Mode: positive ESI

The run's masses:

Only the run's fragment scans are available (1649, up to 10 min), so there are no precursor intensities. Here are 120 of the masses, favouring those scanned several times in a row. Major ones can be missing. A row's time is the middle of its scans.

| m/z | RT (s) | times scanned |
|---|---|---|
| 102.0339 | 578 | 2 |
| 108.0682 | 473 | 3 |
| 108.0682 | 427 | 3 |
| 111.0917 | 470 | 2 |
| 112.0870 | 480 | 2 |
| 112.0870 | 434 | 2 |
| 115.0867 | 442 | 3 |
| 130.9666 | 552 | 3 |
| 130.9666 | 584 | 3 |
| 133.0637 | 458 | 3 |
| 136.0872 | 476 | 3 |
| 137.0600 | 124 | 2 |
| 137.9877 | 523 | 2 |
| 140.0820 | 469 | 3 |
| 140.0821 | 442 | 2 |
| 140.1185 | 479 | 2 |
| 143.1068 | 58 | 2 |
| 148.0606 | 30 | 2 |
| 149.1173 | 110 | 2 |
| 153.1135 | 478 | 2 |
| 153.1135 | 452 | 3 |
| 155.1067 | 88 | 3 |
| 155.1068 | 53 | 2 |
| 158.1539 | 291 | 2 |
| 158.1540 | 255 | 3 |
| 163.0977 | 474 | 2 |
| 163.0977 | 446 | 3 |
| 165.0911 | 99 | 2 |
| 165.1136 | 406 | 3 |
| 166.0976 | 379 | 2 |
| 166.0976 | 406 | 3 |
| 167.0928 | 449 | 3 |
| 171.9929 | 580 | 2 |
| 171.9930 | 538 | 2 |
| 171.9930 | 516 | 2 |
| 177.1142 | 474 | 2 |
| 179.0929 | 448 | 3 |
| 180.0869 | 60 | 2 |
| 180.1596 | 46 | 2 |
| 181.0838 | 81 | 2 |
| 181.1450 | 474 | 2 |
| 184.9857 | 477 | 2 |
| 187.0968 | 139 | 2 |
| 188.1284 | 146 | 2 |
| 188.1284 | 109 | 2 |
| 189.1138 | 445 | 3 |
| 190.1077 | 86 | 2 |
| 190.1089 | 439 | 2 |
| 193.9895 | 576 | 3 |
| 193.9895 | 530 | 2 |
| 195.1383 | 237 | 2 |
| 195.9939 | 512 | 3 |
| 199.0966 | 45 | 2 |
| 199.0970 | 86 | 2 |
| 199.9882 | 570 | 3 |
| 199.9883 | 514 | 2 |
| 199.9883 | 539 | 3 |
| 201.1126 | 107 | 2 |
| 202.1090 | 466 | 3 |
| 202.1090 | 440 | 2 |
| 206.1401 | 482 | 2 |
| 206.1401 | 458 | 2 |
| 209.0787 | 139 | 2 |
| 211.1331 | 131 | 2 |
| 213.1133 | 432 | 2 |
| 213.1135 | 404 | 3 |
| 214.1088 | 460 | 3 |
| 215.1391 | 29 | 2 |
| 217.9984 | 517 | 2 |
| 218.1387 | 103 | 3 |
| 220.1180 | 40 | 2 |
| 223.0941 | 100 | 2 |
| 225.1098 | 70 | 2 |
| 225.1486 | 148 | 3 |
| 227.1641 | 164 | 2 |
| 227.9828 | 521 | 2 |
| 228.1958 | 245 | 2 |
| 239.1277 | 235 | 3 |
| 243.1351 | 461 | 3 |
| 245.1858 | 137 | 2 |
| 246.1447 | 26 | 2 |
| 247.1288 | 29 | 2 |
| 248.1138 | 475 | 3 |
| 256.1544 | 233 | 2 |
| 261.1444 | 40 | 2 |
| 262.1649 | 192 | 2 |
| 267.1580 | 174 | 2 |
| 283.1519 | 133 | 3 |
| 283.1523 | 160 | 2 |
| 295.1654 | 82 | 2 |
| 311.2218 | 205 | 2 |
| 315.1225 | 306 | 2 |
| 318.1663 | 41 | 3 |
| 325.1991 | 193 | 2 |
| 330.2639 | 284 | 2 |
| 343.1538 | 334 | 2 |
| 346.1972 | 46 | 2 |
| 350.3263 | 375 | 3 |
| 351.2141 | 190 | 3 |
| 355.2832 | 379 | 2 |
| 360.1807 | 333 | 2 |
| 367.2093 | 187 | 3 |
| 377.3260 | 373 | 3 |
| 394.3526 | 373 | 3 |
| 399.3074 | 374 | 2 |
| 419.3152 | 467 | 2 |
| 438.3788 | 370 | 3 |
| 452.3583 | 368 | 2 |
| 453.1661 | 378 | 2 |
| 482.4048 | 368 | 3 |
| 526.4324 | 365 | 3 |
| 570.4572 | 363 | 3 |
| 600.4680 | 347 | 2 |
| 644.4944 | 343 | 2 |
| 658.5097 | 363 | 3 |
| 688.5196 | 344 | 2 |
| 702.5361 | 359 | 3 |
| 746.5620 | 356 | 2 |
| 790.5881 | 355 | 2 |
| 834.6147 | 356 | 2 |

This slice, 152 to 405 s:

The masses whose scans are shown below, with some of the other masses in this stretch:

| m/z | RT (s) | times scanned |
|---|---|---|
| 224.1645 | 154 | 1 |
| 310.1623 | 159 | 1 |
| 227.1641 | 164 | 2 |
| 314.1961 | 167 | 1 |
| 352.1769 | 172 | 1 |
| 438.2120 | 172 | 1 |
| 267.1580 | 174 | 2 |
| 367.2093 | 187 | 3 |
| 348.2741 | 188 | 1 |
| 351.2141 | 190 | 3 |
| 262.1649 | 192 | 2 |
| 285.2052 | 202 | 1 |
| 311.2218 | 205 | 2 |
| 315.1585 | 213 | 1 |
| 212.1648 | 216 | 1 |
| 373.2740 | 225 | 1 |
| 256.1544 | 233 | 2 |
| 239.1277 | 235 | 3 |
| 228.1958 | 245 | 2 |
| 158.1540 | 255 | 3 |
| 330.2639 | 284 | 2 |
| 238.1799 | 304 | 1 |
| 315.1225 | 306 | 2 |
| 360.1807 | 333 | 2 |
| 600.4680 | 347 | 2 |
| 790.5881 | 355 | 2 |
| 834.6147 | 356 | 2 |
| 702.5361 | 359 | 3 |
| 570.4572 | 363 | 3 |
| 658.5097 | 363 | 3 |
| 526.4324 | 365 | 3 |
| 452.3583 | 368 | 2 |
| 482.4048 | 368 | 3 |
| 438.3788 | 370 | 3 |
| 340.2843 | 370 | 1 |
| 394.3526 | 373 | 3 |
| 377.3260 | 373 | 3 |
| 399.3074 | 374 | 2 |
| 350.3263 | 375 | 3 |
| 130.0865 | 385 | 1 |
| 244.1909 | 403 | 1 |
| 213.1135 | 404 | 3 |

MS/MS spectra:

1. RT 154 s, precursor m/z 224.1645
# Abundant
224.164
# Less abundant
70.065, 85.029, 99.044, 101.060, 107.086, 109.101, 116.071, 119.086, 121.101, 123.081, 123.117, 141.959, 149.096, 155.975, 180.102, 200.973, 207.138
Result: Likely formula C13H21NO2 ([M+H]+, ion C13H22NO2+). Estimated probability 0.82.
Assigned peaks: 224.164 precursor; 207.138 C13H19O2+ (loss of NH3); 180.102 C10H14NO2+ (loss of C3H8); 149.096 C10H13O+ (loss of C3H9NO); 123.117 C9H15+; 123.081 C8H11O+; 121.101 C9H13+; 119.086 C9H11+; 116.071 C5H10NO2+; 109.101 C8H13+; 107.086 C8H11+; 101.060 C5H9O2+; 99.044 C5H7O2+; 85.029 C4H5O2+; 70.065 C4H8N+

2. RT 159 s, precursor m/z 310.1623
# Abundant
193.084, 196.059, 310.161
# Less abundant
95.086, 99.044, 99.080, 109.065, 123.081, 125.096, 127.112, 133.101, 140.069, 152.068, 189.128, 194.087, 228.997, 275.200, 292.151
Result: The ion is C14H25NNaO5+. This ion alone may not settle the call. Estimated probability 0.92.
Assigned peaks: 310.161 precursor; 292.151 C14H23NNaO4+ (loss of H2O); 196.059 C7H11NNaO4+; 193.084 C9H14NaO3+; 189.128 C13H17O+; 152.068 C6H11NNaO2+; 140.069 C5H11NNaO2+; 133.101 C10H13+; 127.112 C8H15O+; 125.096 C8H13O+; 123.081 C8H11O+; 109.065 C7H9O+; 99.080 C6H11O+; 99.044 C5H7O2+; 95.086 C7H11+

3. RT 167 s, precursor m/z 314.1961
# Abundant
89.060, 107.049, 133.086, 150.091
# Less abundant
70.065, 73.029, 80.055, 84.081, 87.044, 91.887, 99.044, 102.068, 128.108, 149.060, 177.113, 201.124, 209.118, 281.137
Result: The ion is C16H28NO5+. Estimated probability 0.93.
Assigned peaks: 209.118 C12H17O3+; 177.113 C8H17O4+; 150.091 C9H12NO+; 149.060 C9H9O2+; 133.086 C6H13O3+; 107.049 C7H7O+; 99.044 C5H7O2+; 89.060 C4H9O2+; 87.044 C4H7O2+; 73.029 C3H5O2+

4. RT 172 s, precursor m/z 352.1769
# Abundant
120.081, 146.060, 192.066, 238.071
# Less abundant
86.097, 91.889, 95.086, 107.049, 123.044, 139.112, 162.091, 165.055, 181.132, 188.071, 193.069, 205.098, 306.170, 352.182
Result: Likely formula C18H25NO6 ([M+H]+, ion C18H26NO6+). Estimated probability 0.92. Likely class: Carboxylic acids and derivatives.
Assigned peaks: 306.170 C17H24NO4+ (loss of CH2O2); 238.071 C11H12NO5+; 192.066 C10H10NO3+; 188.071 C11H10NO2+; 165.055 C9H9O3+; 162.091 C10H12NO+; 146.060 C9H8NO+; 139.112 C9H15O+; 123.044 C7H7O2+; 120.081 C8H10N+; 107.049 C7H7O+; 95.086 C7H11+; 86.097 C5H12N+

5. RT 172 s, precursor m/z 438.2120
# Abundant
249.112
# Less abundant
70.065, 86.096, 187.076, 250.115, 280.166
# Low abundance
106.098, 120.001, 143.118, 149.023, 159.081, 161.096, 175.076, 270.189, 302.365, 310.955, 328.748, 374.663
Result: [M+NH4]+ of C22H28O8, probably Lyoniresinol, COc1cc(C2c3c(cc(OC)c(O)c3OC)CC(CO)C2CO)cc(OC)c1O. Estimated probability 0.75.
Assigned peaks: 249.112 C14H17O4+; 187.076 C12H11O2+
Structure candidates for C22H28O8 [M+NH4]+, most likely first: Lyoniresinol, COc1cc(C2c3c(cc(OC)c(O)c3OC)CC(CO)C2CO)cc(OC)c1O 0.75; COc1cc(C2c3c(cc(OC)c(OC)c3O)CC(CO)C2CO)cc(OC)c1O 0.05; not listed 0.20

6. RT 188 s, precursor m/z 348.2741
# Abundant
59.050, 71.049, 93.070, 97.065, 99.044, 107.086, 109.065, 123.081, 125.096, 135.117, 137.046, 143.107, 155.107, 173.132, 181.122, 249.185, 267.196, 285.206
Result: The ion is C18H38NO5+. Estimated probability 0.94.
Assigned peaks: 285.206 C16H29O4+; 267.196 C16H27O3+; 249.185 C16H25O2+; 181.122 C11H17O2+; 173.132 C13H17+; 155.107 C9H15O2+; 143.107 C8H15O2+; 135.117 C10H15+; 125.096 C8H13O+; 123.081 C8H11O+; 109.065 C7H9O+; 107.086 C8H11+; 99.044 C5H7O2+; 97.065 C6H9O+; 93.070 C7H9+; 71.049 C4H7O+; 59.050 C3H7O+

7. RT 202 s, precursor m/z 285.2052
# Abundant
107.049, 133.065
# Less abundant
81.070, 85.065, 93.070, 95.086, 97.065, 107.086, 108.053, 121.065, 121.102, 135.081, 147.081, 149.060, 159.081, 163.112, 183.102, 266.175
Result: Tentative composition C16H29O4+. Estimated probability 0.53.
Assigned peaks: 183.102 C10H15O3+; 149.060 C9H9O2+; 147.081 C10H11O+; 135.081 C9H11O+; 133.065 C9H9O+; 121.102 C9H13+; 121.065 C8H9O+; 107.086 C8H11+; 107.049 C7H7O+; 97.065 C6H9O+; 95.086 C7H11+; 93.070 C7H9+; 85.065 C5H9O+; 81.070 C6H9+

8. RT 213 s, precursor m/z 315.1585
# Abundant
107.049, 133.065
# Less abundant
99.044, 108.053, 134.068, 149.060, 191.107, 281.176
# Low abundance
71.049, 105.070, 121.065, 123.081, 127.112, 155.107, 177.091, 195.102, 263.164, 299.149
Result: C19H22O4, [M+H]+: Platyphyllonol or an isomer (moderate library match). O=C(CCc1ccc(O)cc1)CC(O)CCc1ccc(O)cc1. Class: Diarylheptanoids.
Assigned peaks: 133.065 C9H9O+; 121.065 C8H9O+; 107.049 C7H7O+; 105.070 C8H9+

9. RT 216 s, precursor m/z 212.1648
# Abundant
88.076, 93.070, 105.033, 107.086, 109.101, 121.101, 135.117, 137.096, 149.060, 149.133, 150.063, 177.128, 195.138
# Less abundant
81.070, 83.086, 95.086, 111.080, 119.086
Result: The ion is C12H22NO2+. Estimated probability 1.00.
Assigned peaks: 195.138 C12H19O2+ (loss of NH3); 177.128 C12H17O+ (loss of H2O + NH3); 149.133 C11H17+ (loss of CH5NO2); 137.096 C9H13O+ (loss of C3H9NO); 135.117 C10H15+ (loss of C2H7NO2); 121.101 C9H13+ (loss of C3H9NO2); 119.086 C9H11+; 111.080 C7H11O+; 109.101 C8H13+; 107.086 C8H11+; 105.033 C7H5O+; 95.086 C7H11+; 93.070 C7H9+; 83.086 C6H11+; 81.070 C6H9+

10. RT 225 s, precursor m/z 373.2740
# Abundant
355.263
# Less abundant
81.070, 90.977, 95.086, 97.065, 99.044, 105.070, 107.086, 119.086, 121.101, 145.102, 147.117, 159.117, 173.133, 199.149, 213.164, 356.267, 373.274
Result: The ion is C24H37O3+. Estimated probability 0.99. Likely class: Steroids and steroid derivatives.
Assigned peaks: 373.274 precursor; 355.263 C24H35O2+ (loss of H2O); 213.164 C16H21+; 199.149 C15H19+; 173.133 C13H17+; 159.117 C12H15+; 147.117 C11H15+; 145.102 C11H13+; 121.101 C9H13+; 119.086 C9H11+; 107.086 C8H11+; 105.070 C8H9+; 99.044 C5H7O2+; 97.065 C6H9O+; 95.086 C7H11+; 81.070 C6H9+

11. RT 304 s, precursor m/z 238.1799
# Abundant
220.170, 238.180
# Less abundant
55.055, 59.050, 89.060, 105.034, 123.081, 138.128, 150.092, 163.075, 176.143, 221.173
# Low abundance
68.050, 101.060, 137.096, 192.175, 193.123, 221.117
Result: Tentative composition C14H24NO2+. Estimated probability 0.58.
Assigned peaks: 238.180 precursor; 220.170 C14H22NO+ (loss of H2O); 193.123 C12H17O2+ (loss of C2H7N); 192.175 C13H22N+ (loss of CH2O2); 176.143 C12H18N+ (loss of C2H6O2); 150.092 C9H12NO+ (loss of C5H12O); 138.128 C9H16N+; 137.096 C9H13O+; 123.081 C8H11O+; 105.034 C7H5O+; 101.060 C5H9O2+; 68.050 C4H6N+; 59.050 C3H7O+; 55.055 C4H7+

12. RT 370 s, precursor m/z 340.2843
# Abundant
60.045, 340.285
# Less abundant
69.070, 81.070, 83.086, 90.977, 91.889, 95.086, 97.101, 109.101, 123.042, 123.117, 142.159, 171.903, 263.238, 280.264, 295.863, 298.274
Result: The ion is C20H38NO3+. A better scan would help confirm this. Estimated probability 0.97.
Assigned peaks: 340.285 precursor; 298.274 C18H36NO2+ (loss of C2H2O); 280.264 C18H34NO+ (loss of C2H4O2); 263.238 C18H31O+ (loss of C2H7NO2); 142.159 C9H20N+; 123.117 C9H15+; 109.101 C8H13+; 97.101 C7H13+; 95.086 C7H11+; 83.086 C6H11+; 81.070 C6H9+; 69.070 C5H9+; 60.045 C2H6NO+

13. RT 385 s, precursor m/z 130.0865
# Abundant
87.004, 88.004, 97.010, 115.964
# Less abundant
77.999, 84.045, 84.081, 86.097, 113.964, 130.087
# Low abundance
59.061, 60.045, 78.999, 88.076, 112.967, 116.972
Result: Tentative composition C6H12NO2+. Much of the strong signal is not assigned to this ion.

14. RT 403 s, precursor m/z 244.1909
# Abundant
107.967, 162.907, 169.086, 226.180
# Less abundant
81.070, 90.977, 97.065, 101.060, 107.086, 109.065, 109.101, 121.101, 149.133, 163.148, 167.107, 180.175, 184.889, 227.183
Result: Likely formula C13H25NO3 ([M+H]+, ion C13H26NO3+). Estimated probability 0.88. Likely class: Fatty Acyls.
Assigned peaks: 226.180 C13H24NO2+ (loss of H2O); 180.175 C12H22N+ (loss of CH2O2 + H2O); 167.107 C10H15O2+; 163.148 C12H19+; 149.133 C11H17+; 121.101 C9H13+; 109.101 C8H13+; 109.065 C7H9O+; 107.086 C8H11+; 101.060 C5H9O2+; 97.065 C6H9O+; 81.070 C6H9+
Structure candidates for C13H25NO3 [M+H]+, most likely first: 13-amino-13-oxotridecanoic acid, NC(=O)CCCCCCCCCCCC(=O)O (in silico) 0.13; N-Undecanoylglycine, CCCCCCCCCCC(=O)NCC(=O)O 0.05; not listed 0.82

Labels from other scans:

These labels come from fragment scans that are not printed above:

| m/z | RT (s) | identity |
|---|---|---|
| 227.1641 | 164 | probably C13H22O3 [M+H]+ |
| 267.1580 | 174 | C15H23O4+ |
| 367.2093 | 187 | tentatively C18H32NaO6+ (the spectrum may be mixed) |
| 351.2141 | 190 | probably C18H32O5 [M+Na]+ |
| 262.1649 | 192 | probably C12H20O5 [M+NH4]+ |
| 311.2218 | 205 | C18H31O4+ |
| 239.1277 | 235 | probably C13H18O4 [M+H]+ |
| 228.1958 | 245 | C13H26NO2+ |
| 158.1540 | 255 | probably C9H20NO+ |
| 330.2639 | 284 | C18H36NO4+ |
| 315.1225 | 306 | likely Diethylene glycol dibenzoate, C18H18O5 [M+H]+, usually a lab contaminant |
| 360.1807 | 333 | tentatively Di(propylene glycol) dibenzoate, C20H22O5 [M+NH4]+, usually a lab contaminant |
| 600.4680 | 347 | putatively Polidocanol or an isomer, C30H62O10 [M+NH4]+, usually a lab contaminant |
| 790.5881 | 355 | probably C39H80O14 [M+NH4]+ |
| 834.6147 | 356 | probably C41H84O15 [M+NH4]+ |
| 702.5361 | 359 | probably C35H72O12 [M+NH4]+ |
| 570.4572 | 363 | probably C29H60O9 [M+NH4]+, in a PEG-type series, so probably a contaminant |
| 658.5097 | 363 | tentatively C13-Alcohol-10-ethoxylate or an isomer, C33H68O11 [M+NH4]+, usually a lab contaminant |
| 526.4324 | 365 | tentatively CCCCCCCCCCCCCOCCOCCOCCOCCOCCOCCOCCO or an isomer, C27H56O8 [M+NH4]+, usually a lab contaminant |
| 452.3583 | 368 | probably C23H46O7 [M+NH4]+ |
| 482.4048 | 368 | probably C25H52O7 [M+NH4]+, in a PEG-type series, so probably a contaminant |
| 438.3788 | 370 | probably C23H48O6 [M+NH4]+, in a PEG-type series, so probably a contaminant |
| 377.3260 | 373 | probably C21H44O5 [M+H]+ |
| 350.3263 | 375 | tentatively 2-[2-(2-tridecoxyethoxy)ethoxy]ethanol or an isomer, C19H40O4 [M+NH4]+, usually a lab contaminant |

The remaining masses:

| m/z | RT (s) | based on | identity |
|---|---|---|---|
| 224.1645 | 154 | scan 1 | probably C13H21NO2 [M+H]+ |
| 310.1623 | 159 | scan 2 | probably C14H25NNaO5+ |
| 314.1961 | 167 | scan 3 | C16H28NO5+ |
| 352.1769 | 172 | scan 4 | probably C18H25NO6 [M+H]+ |
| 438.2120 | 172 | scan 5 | likely Lyoniresinol, C22H28O8 [M+NH4]+ |
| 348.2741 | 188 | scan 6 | C18H38NO5+ |
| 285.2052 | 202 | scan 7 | tentatively C16H29O4+ |
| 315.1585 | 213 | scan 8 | tentatively Platyphyllonol or an isomer, C19H22O4 [M+H]+ |
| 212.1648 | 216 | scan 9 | C12H22NO2+ |
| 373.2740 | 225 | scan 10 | C24H37O3+ |
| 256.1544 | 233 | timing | probably [M+NH4]+ of the molecule that gives 239.1277 (C13H18O4) |
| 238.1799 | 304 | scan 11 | tentatively C14H24NO2+ |
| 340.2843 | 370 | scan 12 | probably C20H38NO3+ |
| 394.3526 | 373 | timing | probably [M+NH4]+ of the molecule that gives 377.3260 (C21H44O5) |
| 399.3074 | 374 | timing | probably [M+Na]+ of the molecule that gives 377.3260 (C21H44O5) |
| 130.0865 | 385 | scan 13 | tentatively C6H12NO2+ (the spectrum may be mixed) |
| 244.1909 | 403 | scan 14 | probably C13H25NO3 [M+H]+ |
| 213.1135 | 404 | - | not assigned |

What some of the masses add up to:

- At 235 s, 2 masses probably come from one molecule, C13H18O4: 239.1277 [M+H]+ and 256.1544 [M+NH4]+.
- At 373 s, 3 masses probably come from one molecule, C21H44O5: 377.3260 [M+H]+, 399.3074 [M+Na]+ and 394.3526 [M+NH4]+.